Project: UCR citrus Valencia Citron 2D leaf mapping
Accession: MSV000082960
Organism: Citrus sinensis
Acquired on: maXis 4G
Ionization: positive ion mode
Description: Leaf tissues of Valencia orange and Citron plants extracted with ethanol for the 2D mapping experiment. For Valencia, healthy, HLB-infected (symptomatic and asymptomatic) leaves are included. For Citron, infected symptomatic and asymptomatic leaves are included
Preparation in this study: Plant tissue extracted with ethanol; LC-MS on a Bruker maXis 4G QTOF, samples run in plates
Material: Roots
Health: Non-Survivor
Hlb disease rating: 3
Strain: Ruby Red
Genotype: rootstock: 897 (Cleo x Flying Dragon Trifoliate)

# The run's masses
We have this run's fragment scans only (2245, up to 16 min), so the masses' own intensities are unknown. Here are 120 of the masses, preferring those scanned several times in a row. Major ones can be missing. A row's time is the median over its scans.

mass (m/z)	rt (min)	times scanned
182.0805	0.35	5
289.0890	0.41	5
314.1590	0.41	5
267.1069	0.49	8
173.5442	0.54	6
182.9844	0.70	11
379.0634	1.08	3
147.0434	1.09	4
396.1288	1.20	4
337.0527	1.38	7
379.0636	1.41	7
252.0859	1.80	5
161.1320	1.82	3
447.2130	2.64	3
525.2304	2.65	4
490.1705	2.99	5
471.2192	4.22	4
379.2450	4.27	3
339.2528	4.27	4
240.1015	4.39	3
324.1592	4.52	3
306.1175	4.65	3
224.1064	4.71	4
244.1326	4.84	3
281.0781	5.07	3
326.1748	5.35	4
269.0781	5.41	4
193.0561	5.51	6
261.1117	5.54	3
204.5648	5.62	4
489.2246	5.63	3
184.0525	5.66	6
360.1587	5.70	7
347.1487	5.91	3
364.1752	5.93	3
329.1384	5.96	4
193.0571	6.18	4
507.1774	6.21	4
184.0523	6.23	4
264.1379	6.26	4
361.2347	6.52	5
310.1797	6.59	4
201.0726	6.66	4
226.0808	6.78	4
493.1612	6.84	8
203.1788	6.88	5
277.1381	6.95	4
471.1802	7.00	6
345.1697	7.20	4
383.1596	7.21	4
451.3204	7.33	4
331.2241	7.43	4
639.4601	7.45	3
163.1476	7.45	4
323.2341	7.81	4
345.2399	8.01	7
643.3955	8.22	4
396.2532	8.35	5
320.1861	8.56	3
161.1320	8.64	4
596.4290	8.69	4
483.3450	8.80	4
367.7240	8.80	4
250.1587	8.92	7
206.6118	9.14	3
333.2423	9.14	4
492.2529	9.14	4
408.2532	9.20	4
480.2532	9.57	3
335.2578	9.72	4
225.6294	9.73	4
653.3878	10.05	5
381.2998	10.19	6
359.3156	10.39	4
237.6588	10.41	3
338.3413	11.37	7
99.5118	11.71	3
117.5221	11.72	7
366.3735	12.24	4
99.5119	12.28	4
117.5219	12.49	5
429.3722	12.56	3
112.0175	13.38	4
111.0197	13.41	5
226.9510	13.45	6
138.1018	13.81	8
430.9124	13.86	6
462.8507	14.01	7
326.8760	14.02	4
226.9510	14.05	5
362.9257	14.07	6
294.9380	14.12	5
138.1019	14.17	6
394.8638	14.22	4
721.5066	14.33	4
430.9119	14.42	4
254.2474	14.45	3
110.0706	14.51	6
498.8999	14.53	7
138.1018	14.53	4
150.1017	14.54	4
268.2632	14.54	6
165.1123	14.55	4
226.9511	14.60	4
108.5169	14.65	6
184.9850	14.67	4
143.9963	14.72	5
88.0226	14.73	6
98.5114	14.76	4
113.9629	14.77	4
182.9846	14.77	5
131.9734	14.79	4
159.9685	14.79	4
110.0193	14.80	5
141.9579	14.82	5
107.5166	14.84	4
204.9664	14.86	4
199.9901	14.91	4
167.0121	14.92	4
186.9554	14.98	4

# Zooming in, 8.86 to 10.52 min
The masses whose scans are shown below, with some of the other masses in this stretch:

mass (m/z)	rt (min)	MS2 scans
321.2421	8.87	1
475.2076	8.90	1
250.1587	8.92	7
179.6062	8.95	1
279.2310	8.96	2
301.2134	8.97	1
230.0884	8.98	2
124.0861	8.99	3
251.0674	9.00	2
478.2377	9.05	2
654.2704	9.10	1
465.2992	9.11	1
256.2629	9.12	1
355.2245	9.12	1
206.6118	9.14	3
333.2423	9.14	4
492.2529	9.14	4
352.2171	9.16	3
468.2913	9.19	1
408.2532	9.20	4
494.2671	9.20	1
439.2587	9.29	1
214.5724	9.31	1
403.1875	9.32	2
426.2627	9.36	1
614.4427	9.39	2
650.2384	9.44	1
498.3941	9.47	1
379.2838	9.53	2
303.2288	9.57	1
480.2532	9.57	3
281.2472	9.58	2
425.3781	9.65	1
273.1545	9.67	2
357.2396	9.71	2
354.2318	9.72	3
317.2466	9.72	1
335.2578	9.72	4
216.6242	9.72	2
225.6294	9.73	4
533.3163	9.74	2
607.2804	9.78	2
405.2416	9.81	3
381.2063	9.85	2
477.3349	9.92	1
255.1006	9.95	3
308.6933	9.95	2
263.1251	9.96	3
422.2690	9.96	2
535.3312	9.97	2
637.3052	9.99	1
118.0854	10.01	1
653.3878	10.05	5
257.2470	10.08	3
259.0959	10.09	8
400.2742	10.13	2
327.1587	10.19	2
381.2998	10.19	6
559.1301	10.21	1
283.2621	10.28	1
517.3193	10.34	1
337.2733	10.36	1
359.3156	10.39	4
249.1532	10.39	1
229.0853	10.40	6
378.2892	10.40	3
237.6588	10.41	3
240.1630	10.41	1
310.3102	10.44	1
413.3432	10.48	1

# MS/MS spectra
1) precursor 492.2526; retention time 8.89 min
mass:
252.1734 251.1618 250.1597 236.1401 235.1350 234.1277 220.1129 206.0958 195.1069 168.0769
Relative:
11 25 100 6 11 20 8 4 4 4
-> Ranked ion formulas (unconfirmed): C26H39NO6P+, score 0.11.

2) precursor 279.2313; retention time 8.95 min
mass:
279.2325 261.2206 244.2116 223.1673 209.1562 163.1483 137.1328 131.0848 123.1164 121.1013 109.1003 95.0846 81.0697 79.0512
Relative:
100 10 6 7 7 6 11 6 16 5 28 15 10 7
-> Ion formula C18H31O2+; adduct and structure open. (p = 0.99).
Peaks:
81.0697 C6H9+ loss of C12H22O2
95.0846 C7H11+ loss of C11H20O2
109.1003 C8H13+ loss of C10H18O2
121.1013 C9H13+ loss of C9H18O2
123.1164 C9H15+ loss of C9H16O2
131.0848 C10H11+
137.1328 C10H17+ loss of C8H14O2
163.1483 C12H19+ loss of C6H12O2
223.1673 C14H23O2+ loss of C4H8
261.2206 C18H29O+ loss of H2O
279.2325 precursor

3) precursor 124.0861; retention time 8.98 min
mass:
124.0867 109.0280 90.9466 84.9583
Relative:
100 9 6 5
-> Ion formula C6H10N3+; adduct and structure open. This scan alone may not settle the call.

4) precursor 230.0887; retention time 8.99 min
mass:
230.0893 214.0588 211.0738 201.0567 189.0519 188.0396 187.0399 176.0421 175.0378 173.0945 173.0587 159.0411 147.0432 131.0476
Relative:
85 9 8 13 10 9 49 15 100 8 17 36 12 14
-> Ion C14H13O3+, likely [M+H]+ of C14H12O3; structure open. What was isolated is the M+1 isotope of that ion. (p = 0.79)

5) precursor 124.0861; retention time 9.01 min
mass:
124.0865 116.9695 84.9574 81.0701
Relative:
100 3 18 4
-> Ion formula C6H10N3+; adduct and structure open. This scan alone may not settle the call.

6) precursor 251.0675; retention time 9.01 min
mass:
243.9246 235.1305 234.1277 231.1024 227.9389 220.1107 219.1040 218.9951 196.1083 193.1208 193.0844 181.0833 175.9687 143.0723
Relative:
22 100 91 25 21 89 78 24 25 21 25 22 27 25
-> Ion formula C14H12NaO3+; adduct and structure open. Another ion of the same compound would help confirm this. Much of the strong signal is not assigned to this ion.

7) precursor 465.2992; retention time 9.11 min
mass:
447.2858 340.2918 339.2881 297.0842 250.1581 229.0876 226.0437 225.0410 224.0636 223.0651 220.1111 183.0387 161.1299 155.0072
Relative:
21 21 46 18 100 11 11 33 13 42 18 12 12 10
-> Tentative composition C23H46O7P+. This scan alone may not settle the call.

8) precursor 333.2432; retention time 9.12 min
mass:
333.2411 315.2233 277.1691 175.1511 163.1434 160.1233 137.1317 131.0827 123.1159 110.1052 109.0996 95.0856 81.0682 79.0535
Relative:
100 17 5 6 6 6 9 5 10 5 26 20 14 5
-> Tentative composition C21H33O3+.

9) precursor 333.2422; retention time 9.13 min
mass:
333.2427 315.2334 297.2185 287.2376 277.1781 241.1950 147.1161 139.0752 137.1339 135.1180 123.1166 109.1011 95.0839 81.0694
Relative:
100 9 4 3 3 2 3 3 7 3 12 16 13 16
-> Ion formula C21H33O3+; adduct and structure open. (p = 1.00).
Peaks:
81.0694 C6H9+
95.0839 C7H11+
109.1011 C8H13+
123.1166 C9H15+
139.0752 C8H11O2+ loss of C13H22O
147.1161 C11H15+ loss of C10H18O3
241.1950 C18H25+ loss of C3H8O3
277.1781 C17H25O3+ loss of C4H8
287.2376 C20H31O+ loss of CH2O2
297.2185 C21H29O+ loss of 2 H2O
315.2334 C21H31O2+ loss of H2O
333.2427 precursor

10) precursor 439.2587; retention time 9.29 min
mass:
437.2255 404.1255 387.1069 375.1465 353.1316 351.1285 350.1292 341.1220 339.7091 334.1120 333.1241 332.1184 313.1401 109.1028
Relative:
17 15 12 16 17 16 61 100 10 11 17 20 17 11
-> Unassigned.

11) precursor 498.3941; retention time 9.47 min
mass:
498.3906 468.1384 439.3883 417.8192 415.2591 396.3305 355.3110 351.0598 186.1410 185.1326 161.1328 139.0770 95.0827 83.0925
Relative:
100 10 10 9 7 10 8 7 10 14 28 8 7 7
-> Tentative composition C32H52NO3+.

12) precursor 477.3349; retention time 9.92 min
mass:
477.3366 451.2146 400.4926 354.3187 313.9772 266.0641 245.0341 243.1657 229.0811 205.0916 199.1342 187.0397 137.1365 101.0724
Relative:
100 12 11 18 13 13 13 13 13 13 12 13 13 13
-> Tentative composition C30H46NaO3+. Another ion of the same compound would help confirm this.

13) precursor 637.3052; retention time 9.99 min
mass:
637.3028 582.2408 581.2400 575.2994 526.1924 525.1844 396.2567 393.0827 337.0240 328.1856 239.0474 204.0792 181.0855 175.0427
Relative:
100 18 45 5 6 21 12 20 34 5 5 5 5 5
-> Tentative composition C23H46N6NaO13+. This scan alone may not settle the call. (p = 0.71).
Peaks:
181.0855 C10H13O3+
526.1924 C16H33N5NaO13+ loss of C7H13N
575.2994 C22H44N6NaO10+ loss of CH2O3
581.2400 C19H38N6NaO13+ loss of C4H8
637.3028 precursor

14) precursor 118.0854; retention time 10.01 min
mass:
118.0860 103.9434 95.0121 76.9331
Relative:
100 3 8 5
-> Tentative composition C5H12NO2+. This scan alone may not settle the call.

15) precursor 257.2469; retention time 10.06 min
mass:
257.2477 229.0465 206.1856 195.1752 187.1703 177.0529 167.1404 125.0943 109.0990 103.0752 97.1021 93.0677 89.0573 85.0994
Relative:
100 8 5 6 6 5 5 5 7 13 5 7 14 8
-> Ion formula C16H33O2+; adduct and structure open.

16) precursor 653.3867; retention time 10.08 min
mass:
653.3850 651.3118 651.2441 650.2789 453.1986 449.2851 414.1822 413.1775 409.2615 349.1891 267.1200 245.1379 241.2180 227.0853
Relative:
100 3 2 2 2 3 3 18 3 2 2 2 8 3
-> Ion C33H58NaO11+, likely [M+Na]+ of C33H58O11; structure open. This scan alone may not settle the call. (p = 0.85).
Peaks:
227.0853 C18H11+
245.1379 C12H21O5+
653.3850 precursor

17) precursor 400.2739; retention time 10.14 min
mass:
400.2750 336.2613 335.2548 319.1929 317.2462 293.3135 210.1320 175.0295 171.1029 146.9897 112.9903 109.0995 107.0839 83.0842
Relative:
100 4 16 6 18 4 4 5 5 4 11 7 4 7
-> By mass alone: 83.0842 C6H11+.

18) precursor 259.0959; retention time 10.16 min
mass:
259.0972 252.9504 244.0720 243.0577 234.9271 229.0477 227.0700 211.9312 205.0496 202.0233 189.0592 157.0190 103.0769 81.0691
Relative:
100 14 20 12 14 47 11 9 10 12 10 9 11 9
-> Ion C15H15O4+, likely [M+H]+ of C15H14O4; structure open.

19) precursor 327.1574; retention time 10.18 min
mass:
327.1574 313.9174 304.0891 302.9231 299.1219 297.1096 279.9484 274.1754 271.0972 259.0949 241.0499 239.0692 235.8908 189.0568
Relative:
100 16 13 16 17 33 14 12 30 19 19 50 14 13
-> Ion formula C20H23O4+; adduct and structure open. This scan alone may not settle the call.

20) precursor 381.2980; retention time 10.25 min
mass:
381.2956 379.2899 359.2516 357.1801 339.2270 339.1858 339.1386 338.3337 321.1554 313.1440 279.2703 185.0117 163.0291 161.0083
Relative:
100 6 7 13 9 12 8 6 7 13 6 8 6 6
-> Tentative composition C23H41O4+. This scan alone may not settle the call.

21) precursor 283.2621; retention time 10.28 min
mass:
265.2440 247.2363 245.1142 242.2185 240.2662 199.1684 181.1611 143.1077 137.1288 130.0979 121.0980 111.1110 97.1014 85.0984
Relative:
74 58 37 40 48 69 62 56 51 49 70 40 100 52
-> Ion formula C18H35O2+; adduct and structure open. Much of the strong signal is not assigned to this ion.

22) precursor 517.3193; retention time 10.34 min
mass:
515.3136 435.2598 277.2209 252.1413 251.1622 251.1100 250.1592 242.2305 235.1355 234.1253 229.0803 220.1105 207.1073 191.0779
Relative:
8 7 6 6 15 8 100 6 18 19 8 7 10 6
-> Ion C36H41N2O+, likely [M+H]+ of C36H40N2O; structure open. This scan alone may not settle the call. (p = 0.72).
Peaks:
220.1105 C16H14N+
234.1253 C17H16N+
250.1592 C18H20N+

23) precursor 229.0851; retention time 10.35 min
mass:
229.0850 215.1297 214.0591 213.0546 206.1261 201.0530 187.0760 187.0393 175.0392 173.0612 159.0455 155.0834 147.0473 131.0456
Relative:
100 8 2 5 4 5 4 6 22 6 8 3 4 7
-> Ion C14H13O3+, likely [M+H]+ of C14H12O3; structure open. This scan alone may not settle the call. (p = 0.80).
Peaks:
175.0392 C10H7O3+ loss of C4H6
187.0393 C11H7O3+ loss of C3H6
187.0760 C12H11O2+ loss of C2H2O
201.0530 C12H9O3+ loss of C2H4
213.0546 C13H9O3+ loss of CH4
229.0850 precursor
Structure candidates for C14H12O3 [M+H]+, most likely first:
8% Seselin, CC1(C)C=Cc2c(ccc3ccc(=O)oc23)O1
7% angenomalin, C=C(C)C1Cc2c(ccc3ccc(=O)oc23)O1
85% not listed

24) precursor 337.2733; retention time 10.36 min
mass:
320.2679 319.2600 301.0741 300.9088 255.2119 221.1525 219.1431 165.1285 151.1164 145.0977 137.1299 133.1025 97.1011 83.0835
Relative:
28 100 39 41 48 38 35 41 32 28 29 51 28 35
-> Ion formula C21H37O3+; adduct and structure open.

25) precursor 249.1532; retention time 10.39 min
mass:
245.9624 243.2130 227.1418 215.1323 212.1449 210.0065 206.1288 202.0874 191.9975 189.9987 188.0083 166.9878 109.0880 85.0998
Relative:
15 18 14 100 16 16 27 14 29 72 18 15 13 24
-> No confident match or formula.

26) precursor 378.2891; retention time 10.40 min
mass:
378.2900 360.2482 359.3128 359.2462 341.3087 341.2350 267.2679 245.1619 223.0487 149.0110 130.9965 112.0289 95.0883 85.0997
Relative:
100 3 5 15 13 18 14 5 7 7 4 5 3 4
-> By mass alone: 85.0997 C6H13+.

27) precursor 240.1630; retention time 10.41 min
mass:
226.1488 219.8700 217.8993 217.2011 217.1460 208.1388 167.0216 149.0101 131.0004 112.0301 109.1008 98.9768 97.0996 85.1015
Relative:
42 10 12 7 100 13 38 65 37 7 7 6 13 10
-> No annotation.

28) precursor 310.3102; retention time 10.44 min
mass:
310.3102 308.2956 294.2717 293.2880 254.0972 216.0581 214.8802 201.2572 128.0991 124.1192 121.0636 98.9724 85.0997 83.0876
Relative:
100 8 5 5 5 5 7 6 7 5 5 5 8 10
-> Tentative composition C20H40NO+. This scan alone may not settle the call.

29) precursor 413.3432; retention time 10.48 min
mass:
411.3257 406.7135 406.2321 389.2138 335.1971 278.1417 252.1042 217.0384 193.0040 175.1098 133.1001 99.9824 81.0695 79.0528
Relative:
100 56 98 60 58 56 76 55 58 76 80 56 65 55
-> Tentative composition C28H45O2+. This scan alone may not settle the call.

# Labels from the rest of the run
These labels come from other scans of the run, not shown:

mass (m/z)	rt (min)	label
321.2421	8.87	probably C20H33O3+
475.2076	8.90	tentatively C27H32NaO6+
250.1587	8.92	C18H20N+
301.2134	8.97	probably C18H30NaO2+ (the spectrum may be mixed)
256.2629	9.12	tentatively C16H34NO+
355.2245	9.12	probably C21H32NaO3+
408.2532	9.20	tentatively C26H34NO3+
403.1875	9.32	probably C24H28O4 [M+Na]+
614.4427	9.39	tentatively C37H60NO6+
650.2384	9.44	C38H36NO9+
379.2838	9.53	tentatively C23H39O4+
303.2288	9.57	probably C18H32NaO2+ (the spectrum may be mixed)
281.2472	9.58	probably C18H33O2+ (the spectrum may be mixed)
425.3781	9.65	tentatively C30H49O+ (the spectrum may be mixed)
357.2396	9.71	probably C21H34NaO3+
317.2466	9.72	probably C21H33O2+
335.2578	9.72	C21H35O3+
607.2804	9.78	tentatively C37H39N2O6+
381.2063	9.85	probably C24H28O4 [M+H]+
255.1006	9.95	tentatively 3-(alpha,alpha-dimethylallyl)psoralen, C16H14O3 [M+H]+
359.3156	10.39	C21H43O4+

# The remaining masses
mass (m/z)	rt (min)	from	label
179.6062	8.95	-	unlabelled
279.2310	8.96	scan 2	C18H31O2+
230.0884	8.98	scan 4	perhaps an isotope peak of C14H13O3+
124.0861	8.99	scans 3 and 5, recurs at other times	probably C6H10N3+ (perhaps background, or a peak's tail)
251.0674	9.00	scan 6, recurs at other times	probably C14H12NaO3+ (the spectrum may be mixed) (perhaps background, or a peak's tail)
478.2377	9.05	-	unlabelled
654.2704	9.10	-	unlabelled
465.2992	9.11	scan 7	tentatively C23H46O7P+
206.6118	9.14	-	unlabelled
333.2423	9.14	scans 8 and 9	tentatively C21H33O3+
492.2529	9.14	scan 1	unlabelled
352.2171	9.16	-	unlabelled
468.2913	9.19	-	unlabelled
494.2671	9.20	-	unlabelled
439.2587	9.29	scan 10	unlabelled
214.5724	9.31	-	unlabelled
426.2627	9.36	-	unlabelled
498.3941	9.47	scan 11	tentatively C32H52NO3+
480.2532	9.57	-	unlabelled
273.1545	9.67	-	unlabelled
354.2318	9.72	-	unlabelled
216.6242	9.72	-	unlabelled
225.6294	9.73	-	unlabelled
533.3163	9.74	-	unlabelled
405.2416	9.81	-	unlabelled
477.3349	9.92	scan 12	tentatively C30H46NaO3+
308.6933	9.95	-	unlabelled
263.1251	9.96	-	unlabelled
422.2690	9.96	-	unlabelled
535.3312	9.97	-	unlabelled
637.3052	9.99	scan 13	tentatively C23H46N6NaO13+
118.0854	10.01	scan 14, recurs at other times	tentatively C5H12NO2+ (perhaps background, or a peak's tail)
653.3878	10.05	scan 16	probably C33H58O11 [M+Na]+
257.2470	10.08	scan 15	probably C16H33O2+
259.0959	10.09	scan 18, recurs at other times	probably C15H14O4 [M+H]+ (perhaps background, or a peak's tail)
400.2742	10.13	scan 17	unlabelled
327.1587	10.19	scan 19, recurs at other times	probably C20H23O4+ (perhaps background, or a peak's tail)
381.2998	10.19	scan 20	tentatively C23H41O4+
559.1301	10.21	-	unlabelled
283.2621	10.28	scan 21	probably C18H35O2+ (the spectrum may be mixed)
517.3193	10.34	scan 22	probably C36H40N2O [M+H]+
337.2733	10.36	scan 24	probably C21H37O3+
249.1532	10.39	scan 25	unlabelled
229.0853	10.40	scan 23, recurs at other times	probably C14H12O3 [M+H]+ (perhaps background, or a peak's tail)
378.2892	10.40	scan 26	unlabelled
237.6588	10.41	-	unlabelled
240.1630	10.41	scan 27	unlabelled
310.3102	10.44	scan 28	tentatively C20H40NO+
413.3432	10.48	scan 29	tentatively C28H45O2+